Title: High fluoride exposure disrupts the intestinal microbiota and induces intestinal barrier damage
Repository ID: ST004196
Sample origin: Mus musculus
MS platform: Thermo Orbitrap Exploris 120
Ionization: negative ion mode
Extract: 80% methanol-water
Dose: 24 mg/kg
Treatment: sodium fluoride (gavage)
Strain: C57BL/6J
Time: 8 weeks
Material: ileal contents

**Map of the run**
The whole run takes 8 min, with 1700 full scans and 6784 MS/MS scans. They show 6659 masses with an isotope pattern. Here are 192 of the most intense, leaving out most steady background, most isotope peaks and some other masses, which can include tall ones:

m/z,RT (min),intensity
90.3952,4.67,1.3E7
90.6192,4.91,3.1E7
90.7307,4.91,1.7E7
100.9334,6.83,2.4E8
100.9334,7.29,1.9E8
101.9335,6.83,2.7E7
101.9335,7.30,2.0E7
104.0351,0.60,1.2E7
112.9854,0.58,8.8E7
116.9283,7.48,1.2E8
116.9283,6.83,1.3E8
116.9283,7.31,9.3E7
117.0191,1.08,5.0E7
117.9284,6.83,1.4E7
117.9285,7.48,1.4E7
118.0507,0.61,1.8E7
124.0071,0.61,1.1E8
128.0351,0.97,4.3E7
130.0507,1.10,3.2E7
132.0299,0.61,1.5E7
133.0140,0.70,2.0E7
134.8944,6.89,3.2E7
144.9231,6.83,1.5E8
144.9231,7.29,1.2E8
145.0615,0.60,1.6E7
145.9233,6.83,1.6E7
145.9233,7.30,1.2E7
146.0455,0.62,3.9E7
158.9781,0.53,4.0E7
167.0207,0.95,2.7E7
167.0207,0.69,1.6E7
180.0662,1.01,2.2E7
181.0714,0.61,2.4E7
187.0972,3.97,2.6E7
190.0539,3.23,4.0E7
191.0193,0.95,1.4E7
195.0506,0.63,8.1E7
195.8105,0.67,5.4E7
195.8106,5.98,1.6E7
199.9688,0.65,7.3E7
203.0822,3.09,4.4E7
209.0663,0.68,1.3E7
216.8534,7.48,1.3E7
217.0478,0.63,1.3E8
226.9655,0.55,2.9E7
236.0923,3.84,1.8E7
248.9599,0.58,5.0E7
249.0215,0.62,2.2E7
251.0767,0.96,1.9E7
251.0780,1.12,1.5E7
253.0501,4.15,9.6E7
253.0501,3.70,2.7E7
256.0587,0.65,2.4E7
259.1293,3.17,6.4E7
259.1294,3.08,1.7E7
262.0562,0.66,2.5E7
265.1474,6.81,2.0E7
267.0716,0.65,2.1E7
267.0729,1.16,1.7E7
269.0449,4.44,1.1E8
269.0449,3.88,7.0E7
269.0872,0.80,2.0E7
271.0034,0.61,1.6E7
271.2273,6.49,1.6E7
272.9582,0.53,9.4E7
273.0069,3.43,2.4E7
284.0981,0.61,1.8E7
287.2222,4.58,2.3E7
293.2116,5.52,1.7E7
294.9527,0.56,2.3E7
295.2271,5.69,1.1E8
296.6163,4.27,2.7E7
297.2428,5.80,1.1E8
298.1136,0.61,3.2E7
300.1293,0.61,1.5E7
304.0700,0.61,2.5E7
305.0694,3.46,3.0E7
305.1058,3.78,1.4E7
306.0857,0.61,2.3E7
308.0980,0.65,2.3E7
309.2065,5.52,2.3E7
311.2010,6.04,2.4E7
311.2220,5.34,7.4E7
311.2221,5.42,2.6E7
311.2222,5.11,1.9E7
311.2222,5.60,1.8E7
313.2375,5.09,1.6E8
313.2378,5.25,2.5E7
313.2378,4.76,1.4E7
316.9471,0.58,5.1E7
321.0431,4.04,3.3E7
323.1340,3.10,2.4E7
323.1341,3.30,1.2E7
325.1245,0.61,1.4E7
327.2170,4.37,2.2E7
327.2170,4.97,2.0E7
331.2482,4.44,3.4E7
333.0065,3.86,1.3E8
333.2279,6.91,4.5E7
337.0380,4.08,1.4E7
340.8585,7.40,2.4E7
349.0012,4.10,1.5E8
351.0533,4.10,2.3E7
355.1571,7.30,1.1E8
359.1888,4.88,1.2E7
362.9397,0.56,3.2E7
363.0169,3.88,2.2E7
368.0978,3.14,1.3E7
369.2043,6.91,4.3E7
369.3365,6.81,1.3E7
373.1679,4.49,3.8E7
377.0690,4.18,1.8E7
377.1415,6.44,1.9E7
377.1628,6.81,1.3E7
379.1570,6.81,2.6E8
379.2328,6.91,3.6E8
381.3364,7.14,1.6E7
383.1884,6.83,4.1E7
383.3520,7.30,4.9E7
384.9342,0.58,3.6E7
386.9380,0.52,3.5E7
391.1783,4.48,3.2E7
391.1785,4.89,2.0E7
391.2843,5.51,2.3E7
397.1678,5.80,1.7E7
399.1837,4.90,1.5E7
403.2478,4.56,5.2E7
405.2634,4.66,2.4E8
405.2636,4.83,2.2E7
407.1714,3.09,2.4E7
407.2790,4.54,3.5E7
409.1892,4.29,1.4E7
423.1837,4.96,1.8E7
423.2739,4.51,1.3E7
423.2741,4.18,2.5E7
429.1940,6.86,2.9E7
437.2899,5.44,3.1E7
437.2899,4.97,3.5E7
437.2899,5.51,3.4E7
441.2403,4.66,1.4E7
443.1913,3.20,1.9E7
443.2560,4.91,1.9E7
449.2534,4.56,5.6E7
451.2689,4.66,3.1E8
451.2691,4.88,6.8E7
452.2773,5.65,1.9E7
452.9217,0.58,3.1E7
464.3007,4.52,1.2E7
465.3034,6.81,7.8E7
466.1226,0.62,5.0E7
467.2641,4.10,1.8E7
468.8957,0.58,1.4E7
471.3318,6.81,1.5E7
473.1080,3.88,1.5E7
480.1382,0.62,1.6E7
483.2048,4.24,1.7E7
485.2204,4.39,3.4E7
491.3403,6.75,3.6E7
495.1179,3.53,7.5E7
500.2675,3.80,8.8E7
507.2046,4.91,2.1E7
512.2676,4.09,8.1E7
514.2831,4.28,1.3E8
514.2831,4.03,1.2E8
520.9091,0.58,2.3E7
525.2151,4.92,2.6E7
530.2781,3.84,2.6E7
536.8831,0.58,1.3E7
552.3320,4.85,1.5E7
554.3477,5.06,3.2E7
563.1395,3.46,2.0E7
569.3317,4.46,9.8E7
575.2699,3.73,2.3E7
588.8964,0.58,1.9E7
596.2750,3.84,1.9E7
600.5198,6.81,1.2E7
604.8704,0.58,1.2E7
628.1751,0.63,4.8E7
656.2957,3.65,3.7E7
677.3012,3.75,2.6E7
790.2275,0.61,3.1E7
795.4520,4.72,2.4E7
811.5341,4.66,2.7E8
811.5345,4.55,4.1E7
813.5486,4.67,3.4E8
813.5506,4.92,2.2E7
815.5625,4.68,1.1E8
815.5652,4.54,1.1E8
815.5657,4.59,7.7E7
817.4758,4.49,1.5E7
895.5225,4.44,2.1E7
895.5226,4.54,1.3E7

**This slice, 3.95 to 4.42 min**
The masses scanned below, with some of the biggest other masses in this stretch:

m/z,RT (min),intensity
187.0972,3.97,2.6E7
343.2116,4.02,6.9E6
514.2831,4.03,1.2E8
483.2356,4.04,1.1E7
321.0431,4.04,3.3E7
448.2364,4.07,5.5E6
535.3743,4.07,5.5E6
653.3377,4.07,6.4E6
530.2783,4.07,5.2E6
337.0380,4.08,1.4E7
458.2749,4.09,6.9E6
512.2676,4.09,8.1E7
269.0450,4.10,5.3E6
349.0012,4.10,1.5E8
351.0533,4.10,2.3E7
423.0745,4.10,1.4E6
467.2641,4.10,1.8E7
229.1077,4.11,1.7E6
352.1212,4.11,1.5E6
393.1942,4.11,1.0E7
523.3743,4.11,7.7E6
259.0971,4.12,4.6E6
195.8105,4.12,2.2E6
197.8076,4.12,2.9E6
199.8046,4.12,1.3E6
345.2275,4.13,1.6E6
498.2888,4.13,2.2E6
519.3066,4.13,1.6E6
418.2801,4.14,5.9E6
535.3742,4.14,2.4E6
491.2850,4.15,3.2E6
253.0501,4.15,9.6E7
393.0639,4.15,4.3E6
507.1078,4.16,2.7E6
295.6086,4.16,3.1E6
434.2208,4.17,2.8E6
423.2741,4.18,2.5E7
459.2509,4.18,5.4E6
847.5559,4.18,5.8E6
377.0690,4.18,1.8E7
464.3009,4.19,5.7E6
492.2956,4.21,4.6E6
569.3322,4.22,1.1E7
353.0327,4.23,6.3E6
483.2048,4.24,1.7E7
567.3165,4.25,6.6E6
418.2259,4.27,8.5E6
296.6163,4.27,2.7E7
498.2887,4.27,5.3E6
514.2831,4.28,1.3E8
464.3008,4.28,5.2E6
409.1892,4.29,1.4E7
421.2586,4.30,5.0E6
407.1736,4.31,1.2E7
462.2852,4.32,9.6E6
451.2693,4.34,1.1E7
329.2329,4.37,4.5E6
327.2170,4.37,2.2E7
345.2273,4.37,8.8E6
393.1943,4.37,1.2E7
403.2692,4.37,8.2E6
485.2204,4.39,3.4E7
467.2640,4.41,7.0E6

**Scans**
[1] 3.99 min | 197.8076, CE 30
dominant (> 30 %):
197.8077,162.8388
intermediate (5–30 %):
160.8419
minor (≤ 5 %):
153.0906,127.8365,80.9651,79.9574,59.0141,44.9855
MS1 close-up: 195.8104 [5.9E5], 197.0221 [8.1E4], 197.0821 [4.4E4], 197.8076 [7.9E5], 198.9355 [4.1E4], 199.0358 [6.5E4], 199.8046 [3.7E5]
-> Reads as inorganic or metal-containing ion. (p = 0.80)

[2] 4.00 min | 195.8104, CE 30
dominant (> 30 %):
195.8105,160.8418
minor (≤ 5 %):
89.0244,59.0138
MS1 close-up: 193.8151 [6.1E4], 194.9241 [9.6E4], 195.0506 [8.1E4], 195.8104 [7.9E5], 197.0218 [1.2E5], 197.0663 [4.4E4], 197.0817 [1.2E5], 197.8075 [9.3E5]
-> Reads as inorganic or metal-containing ion. This scan alone may not settle the call. (p = 0.78)

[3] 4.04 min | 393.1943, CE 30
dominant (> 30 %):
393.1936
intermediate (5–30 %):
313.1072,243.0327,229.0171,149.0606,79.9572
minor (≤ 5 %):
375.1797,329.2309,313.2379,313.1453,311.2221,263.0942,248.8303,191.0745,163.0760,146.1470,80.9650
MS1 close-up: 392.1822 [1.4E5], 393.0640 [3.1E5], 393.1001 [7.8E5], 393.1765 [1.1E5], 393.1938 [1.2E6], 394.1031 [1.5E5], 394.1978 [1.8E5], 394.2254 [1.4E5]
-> Best ion formula, uncertain: C18H33O7S-. This scan alone may not settle the call.

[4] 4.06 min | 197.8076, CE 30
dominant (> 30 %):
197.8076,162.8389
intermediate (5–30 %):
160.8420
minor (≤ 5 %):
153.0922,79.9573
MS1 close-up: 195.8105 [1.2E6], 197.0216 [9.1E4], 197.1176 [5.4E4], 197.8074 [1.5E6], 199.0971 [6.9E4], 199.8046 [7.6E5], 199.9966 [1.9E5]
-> Reads as inorganic or metal-containing ion. This scan alone may not settle the call. (p = 0.78)

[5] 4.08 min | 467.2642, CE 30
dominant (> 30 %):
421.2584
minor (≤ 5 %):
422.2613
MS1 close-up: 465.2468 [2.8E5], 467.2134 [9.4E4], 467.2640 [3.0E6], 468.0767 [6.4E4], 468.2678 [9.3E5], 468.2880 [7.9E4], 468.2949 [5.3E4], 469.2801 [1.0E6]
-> Composition C25H39O8-; not identified further. (p = 1.00).
Annotated peaks:
  421.2584 = C24H37O6- (loss of CH2O2)

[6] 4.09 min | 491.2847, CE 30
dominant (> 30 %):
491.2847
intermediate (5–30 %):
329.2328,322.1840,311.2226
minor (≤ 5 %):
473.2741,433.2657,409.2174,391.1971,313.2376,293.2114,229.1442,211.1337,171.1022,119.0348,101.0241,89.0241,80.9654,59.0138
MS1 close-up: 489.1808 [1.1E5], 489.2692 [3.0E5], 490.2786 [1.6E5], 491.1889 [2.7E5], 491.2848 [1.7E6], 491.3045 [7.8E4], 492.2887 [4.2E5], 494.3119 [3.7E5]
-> Likely formula C24H44O10 ([M-H]-, ion C24H43O10-). (p = 0.92).
Annotated peaks:
  491.2847 = precursor
  473.2741 = C24H41O9- (loss of H2O)
  391.1971 = C18H31O9- (loss of C6H12O)
  329.2328 = C18H33O5- (loss of C6H10O5)
  313.2376 = C18H33O4- (loss of C6H10O6)
  311.2226 = C18H31O4- (loss of C6H12O6)
  293.2114 = C18H29O3- (loss of C6H14O7)
  229.1442 = C12H21O4-
  211.1337 = C12H19O3-
  171.1022 = C9H15O3-
  119.0348 = C4H7O4-
  101.0241 = C4H5O3-
  89.0241 = C3H5O3-
  59.0138 = C2H3O2-

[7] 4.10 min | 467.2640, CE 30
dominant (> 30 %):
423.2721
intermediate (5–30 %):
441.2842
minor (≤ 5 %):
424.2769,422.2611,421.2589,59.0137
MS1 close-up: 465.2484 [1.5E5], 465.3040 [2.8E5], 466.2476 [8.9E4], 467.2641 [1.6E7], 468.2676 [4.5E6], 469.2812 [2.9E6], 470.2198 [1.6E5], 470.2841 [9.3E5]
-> Composition C25H39O8-; not identified further. Another ion of the same compound would help confirm this.

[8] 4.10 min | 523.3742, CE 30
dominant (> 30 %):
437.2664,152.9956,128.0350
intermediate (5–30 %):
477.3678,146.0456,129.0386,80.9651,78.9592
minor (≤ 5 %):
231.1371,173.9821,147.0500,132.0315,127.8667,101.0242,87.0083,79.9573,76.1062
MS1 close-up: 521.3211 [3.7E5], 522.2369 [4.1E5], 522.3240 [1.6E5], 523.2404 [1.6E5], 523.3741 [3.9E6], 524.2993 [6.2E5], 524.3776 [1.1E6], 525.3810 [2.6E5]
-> Precursor loses CH2O2 to 477.3678. Low-mass fragments fit 146.0456 C5H8NO4-, 128.0350 C5H6NO3-.

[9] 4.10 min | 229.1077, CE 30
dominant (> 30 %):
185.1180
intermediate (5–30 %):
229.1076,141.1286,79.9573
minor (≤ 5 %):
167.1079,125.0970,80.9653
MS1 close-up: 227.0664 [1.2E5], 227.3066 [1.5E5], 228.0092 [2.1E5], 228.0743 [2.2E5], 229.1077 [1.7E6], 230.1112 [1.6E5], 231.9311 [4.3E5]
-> Likely formula C11H18O5 ([M-H]-, ion C11H17O5-). (p = 0.99).
Annotated peaks:
  229.1076 = precursor
  185.1180 = C10H17O3- (loss of CO2)
  167.1079 = C10H15O2- (loss of CH2O3)
  141.1286 = C9H17O- (loss of C2O4)

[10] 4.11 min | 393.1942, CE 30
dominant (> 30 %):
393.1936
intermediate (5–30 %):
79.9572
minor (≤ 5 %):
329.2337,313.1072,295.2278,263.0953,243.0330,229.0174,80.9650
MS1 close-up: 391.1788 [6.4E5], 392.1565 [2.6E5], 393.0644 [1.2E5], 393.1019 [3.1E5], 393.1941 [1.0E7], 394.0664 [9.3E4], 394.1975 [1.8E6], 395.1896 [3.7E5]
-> Likely formula C18H34O7S ([M-H]-, ion C18H33O7S-). (p = 0.78).
Annotated peaks:
  393.1936 = precursor
  295.2278 = C18H31O3- (loss of H2O4S)
  263.0953 = C11H19O5S- (loss of C7H14O2)
  80.9650 = HO3S-

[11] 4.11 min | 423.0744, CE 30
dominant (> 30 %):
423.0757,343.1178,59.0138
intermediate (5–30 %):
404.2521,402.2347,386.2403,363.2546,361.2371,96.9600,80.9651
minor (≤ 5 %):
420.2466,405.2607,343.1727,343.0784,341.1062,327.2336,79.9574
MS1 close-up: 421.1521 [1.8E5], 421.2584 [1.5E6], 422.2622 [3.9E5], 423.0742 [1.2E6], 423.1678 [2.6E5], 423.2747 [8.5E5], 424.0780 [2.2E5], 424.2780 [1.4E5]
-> Likely formula C18H18O7S ([M+HCOO]-, ion C19H19O9S-). Another ion of the same compound would help confirm this. (p = 0.84).
Annotated peaks:
  423.0757 = precursor
  343.1178 = C19H19O6- (loss of SO3)
  96.9600 = HO4S-
  80.9651 = HO3S-
  59.0138 = C2H3O2-

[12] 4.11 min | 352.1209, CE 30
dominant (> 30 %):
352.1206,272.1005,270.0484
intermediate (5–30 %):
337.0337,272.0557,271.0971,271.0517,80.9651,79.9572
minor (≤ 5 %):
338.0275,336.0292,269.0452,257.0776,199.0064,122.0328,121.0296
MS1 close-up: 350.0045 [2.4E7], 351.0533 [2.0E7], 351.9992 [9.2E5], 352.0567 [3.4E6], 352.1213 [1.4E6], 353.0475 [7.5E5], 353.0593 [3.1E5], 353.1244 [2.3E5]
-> No confident match or formula. The spectrum may be mixed.

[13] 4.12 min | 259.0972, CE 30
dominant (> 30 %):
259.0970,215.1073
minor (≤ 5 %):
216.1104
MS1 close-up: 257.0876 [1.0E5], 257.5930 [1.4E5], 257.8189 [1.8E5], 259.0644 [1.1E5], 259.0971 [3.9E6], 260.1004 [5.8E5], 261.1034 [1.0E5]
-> Likely formula C15H16O4 ([M-H]-, ion C15H15O4-). (p = 0.85).
Annotated peaks:
  259.0970 = precursor
  215.1073 = C14H15O2- (loss of CO2)

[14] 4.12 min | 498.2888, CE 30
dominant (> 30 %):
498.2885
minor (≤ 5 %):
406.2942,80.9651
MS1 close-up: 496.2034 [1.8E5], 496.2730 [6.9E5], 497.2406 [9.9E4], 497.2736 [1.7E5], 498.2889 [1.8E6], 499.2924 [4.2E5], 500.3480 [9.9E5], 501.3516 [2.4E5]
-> Composition C26H44NO6S-; not identified further. This scan alone may not settle the call.

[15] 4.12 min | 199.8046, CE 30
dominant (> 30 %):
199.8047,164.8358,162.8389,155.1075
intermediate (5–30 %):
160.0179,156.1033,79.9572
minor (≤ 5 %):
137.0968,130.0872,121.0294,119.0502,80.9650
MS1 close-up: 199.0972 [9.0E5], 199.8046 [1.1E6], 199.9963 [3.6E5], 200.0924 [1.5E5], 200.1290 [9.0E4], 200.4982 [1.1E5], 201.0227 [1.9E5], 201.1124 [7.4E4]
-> Reads as inorganic or metal-containing ion. (p = 0.80) The spectrum may be mixed.

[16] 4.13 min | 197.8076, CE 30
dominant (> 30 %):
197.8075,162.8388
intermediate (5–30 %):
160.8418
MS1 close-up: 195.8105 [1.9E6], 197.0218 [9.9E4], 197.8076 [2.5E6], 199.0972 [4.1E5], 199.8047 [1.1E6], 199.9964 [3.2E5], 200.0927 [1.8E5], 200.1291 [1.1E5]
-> Reads as inorganic or metal-containing ion. This scan alone may not settle the call. (p = 0.78)

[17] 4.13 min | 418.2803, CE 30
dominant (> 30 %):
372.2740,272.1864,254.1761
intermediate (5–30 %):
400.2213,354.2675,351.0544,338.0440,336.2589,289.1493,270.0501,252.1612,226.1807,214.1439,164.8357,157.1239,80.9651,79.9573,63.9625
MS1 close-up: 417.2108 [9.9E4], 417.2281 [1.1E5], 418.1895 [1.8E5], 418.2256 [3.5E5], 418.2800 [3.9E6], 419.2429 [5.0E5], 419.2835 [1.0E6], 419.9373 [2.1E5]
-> Best ion formula, uncertain: C21H40NO7-. (p = 0.61).
Annotated peaks:
  372.2740 = C20H38NO5- (loss of CH2O2)
  272.1864 = C14H26NO4- (loss of C7H14O3)
  254.1761 = C14H24NO3- (loss of C7H16O4)
  226.1807 = C13H24NO2- (loss of C8H16O5)
  214.1439 = C11H20NO3-
  157.1239 = C9H17O2-

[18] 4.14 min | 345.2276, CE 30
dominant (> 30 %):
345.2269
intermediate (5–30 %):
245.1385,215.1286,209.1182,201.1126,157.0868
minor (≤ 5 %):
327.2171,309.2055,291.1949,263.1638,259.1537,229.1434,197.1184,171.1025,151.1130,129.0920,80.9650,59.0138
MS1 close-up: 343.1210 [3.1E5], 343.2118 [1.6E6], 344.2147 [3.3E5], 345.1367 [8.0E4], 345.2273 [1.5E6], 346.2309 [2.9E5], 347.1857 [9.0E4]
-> A weak lead: FA 18:1;O4, C18H34O6, [M-H]-. (p = 0.71).
Annotated peaks:
  345.2269 = precursor
  327.2171 = C18H31O5- (loss of H2O)
  263.1638 = C16H23O3-
  259.1537 = C13H23O5- (loss of C5H10O)
  245.1385 = C12H21O5- (loss of C6H12O)
  229.1434 = C12H21O4- (loss of C6H12O2)
  215.1286 = C11H19O4- (loss of C7H14O2)
  201.1126 = C10H17O4- (loss of C8H16O2)
  197.1184 = C11H17O3- (loss of C7H16O3)
  171.1025 = C9H15O3- (loss of C9H18O3)
  157.0868 = C8H13O3- (loss of C10H20O3)
  151.1130 = C10H15O- (loss of C8H18O5)
  129.0920 = C7H13O2-
  59.0138 = C2H3O2-

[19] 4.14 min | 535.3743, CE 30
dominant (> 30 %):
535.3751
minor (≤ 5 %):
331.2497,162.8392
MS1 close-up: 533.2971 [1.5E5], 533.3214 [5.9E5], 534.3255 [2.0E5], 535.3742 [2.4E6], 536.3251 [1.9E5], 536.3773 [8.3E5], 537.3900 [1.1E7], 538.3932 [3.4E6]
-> Composition C30H51N2O6-; not identified further. This scan alone may not settle the call.

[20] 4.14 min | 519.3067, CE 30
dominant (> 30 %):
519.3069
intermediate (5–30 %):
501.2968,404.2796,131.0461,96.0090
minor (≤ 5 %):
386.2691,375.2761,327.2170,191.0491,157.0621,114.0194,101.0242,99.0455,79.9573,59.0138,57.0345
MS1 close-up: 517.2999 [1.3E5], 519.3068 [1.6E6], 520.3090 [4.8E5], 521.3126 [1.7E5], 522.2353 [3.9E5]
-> Likely formula C28H44N2O7 ([M-H]-, ion C28H43N2O7-). (p = 0.93).
Possible structures for C28H44N2O7 [M-H]- (probability):
  8% CC(CCC(=O)NC(CC(N)=O)C(=O)O)C1CCC2C3C(O)CC4CC(O)CCC4(C)C3CC(=O)C12C (in silico)
  7% CC(CCC(=O)NC(CC(N)=O)C(=O)O)C1CCC2C3C(=O)C(O)C4CC(O)CCC4(C)C3CCC12C (in silico)
  85% something else
Annotated peaks:
  519.3069 = precursor
  501.2968 = C28H41N2O6- (loss of H2O)
  404.2796 = C24H38NO4- (loss of C4H5NO3)
  327.2170 = C18H31O5- (loss of C10H12N2O2)
  157.0621 = C6H9N2O3-
  131.0461 = C4H7N2O3-
  114.0194 = C4H4NO3-
  101.0242 = C4H5O3-
  99.0455 = C5H7O2-
  96.0090 = C4H2NO2-
  59.0138 = C2H3O2-
  57.0345 = C3H5O-

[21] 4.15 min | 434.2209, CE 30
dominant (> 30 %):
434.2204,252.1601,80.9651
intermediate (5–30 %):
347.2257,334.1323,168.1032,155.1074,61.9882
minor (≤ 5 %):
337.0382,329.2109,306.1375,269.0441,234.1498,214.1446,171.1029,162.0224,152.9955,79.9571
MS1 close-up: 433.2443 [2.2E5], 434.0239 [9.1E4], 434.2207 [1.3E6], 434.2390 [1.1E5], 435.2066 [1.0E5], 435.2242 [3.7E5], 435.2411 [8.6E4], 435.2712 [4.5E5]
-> Candidate ion formulas, none certain: C20H36NO7S- 0.53. Under C20H36NO7S-: assigned ions: 347.2257 C18H35O4S-, 334.1323 C14H24NO6S-, 252.1601 C14H22NO3-, 234.1498 C14H20NO2-, 168.1032 C9H14NO2-, 162.0224 C5H8NO3S-, 155.1074 C9H15O2-, 80.9651 HO3S-.

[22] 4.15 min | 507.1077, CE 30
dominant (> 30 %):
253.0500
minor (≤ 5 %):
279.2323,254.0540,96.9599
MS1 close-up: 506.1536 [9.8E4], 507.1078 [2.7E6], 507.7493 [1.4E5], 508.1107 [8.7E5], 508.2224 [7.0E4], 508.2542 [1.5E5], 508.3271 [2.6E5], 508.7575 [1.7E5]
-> Best ion formula, uncertain: C30H19O8-. (p = 0.82).
Annotated peaks:
  253.0500 = C15H9O4-

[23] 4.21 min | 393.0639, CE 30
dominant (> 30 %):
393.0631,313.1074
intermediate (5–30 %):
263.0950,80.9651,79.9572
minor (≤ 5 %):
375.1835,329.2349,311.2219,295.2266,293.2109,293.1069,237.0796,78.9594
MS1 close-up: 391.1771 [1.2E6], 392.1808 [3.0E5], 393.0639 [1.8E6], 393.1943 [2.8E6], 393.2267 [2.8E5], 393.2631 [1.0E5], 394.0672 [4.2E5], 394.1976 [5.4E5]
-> Likely formula C18H18O8S ([M-H]-, ion C18H17O8S-). (p = 0.97).
Annotated peaks:
  393.0631 = precursor
  313.1074 = C18H17O5- (loss of SO3)
  80.9651 = HO3S-

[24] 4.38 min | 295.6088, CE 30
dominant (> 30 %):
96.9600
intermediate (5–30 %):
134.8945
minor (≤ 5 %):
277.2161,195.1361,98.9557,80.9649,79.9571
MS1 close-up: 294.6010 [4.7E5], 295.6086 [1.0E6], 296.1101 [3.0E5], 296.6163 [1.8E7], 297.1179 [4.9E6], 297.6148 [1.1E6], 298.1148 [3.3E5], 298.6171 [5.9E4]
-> Reads as inorganic or metal-containing ion. (p = 0.80)

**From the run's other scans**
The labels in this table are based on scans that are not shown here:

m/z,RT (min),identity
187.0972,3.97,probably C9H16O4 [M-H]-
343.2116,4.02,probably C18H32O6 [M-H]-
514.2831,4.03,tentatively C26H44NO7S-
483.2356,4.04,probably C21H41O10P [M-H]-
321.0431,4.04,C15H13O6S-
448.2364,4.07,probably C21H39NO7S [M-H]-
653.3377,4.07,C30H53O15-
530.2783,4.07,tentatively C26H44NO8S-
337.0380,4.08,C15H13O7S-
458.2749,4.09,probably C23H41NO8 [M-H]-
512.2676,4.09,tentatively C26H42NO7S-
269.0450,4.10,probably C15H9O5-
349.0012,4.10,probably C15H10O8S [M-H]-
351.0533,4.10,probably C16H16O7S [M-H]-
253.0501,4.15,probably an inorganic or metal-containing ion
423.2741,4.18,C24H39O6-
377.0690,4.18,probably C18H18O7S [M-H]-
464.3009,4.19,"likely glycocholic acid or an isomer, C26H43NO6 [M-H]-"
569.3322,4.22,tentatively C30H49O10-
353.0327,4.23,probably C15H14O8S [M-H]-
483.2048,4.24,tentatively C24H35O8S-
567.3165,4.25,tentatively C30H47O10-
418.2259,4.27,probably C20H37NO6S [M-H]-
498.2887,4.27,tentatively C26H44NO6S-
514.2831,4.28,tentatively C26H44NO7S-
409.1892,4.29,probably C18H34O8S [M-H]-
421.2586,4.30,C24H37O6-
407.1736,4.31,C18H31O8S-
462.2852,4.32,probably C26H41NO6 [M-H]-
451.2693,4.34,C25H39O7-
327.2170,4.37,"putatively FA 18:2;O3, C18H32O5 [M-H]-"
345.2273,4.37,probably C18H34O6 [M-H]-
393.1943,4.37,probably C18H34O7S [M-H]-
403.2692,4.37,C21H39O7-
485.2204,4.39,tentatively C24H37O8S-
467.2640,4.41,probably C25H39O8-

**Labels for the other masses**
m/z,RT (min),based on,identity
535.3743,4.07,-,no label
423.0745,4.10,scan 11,probably C18H18O7S [M+HCOO]-
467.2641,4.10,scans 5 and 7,C25H39O8-
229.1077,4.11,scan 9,probably C11H18O5 [M-H]-
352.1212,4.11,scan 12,no label
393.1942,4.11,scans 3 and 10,probably C18H34O7S [M-H]-
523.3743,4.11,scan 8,no label
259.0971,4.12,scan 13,probably C15H16O4 [M-H]-
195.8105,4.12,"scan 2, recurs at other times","probably an inorganic or metal-containing ion (perhaps background, or a peak's tail)"
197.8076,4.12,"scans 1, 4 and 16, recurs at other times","probably an inorganic or metal-containing ion (perhaps background, or a peak's tail)"
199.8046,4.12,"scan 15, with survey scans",probably an isotope peak of 197.8076
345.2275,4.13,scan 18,"tentatively FA 18:1;O4, C18H34O6 [M-H]-"
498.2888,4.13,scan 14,probably C26H44NO6S-
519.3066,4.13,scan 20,probably C28H44N2O7 [M-H]-
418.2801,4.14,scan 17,tentatively C21H40NO7-
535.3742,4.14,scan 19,probably C30H51N2O6-
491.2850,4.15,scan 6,probably C24H44O10 [M-H]-
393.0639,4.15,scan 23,probably C18H18O8S [M-H]-
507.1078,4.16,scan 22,tentatively C30H19O8-
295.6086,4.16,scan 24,probably an inorganic or metal-containing ion
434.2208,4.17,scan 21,no label
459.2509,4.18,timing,probably [M+Cl]- of the molecule that gives 423.2741 (C24H40O6)
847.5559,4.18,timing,probably [2M-H]- of the molecule that gives 423.2741 (C24H40O6)
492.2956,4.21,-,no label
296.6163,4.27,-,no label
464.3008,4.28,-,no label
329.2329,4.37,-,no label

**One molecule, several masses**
- At 4.18 min, 3 masses probably come from one molecule, C24H40O6: 423.2741 [M-H]-, 459.2509 [M+Cl]- and 847.5559 [2M-H]-.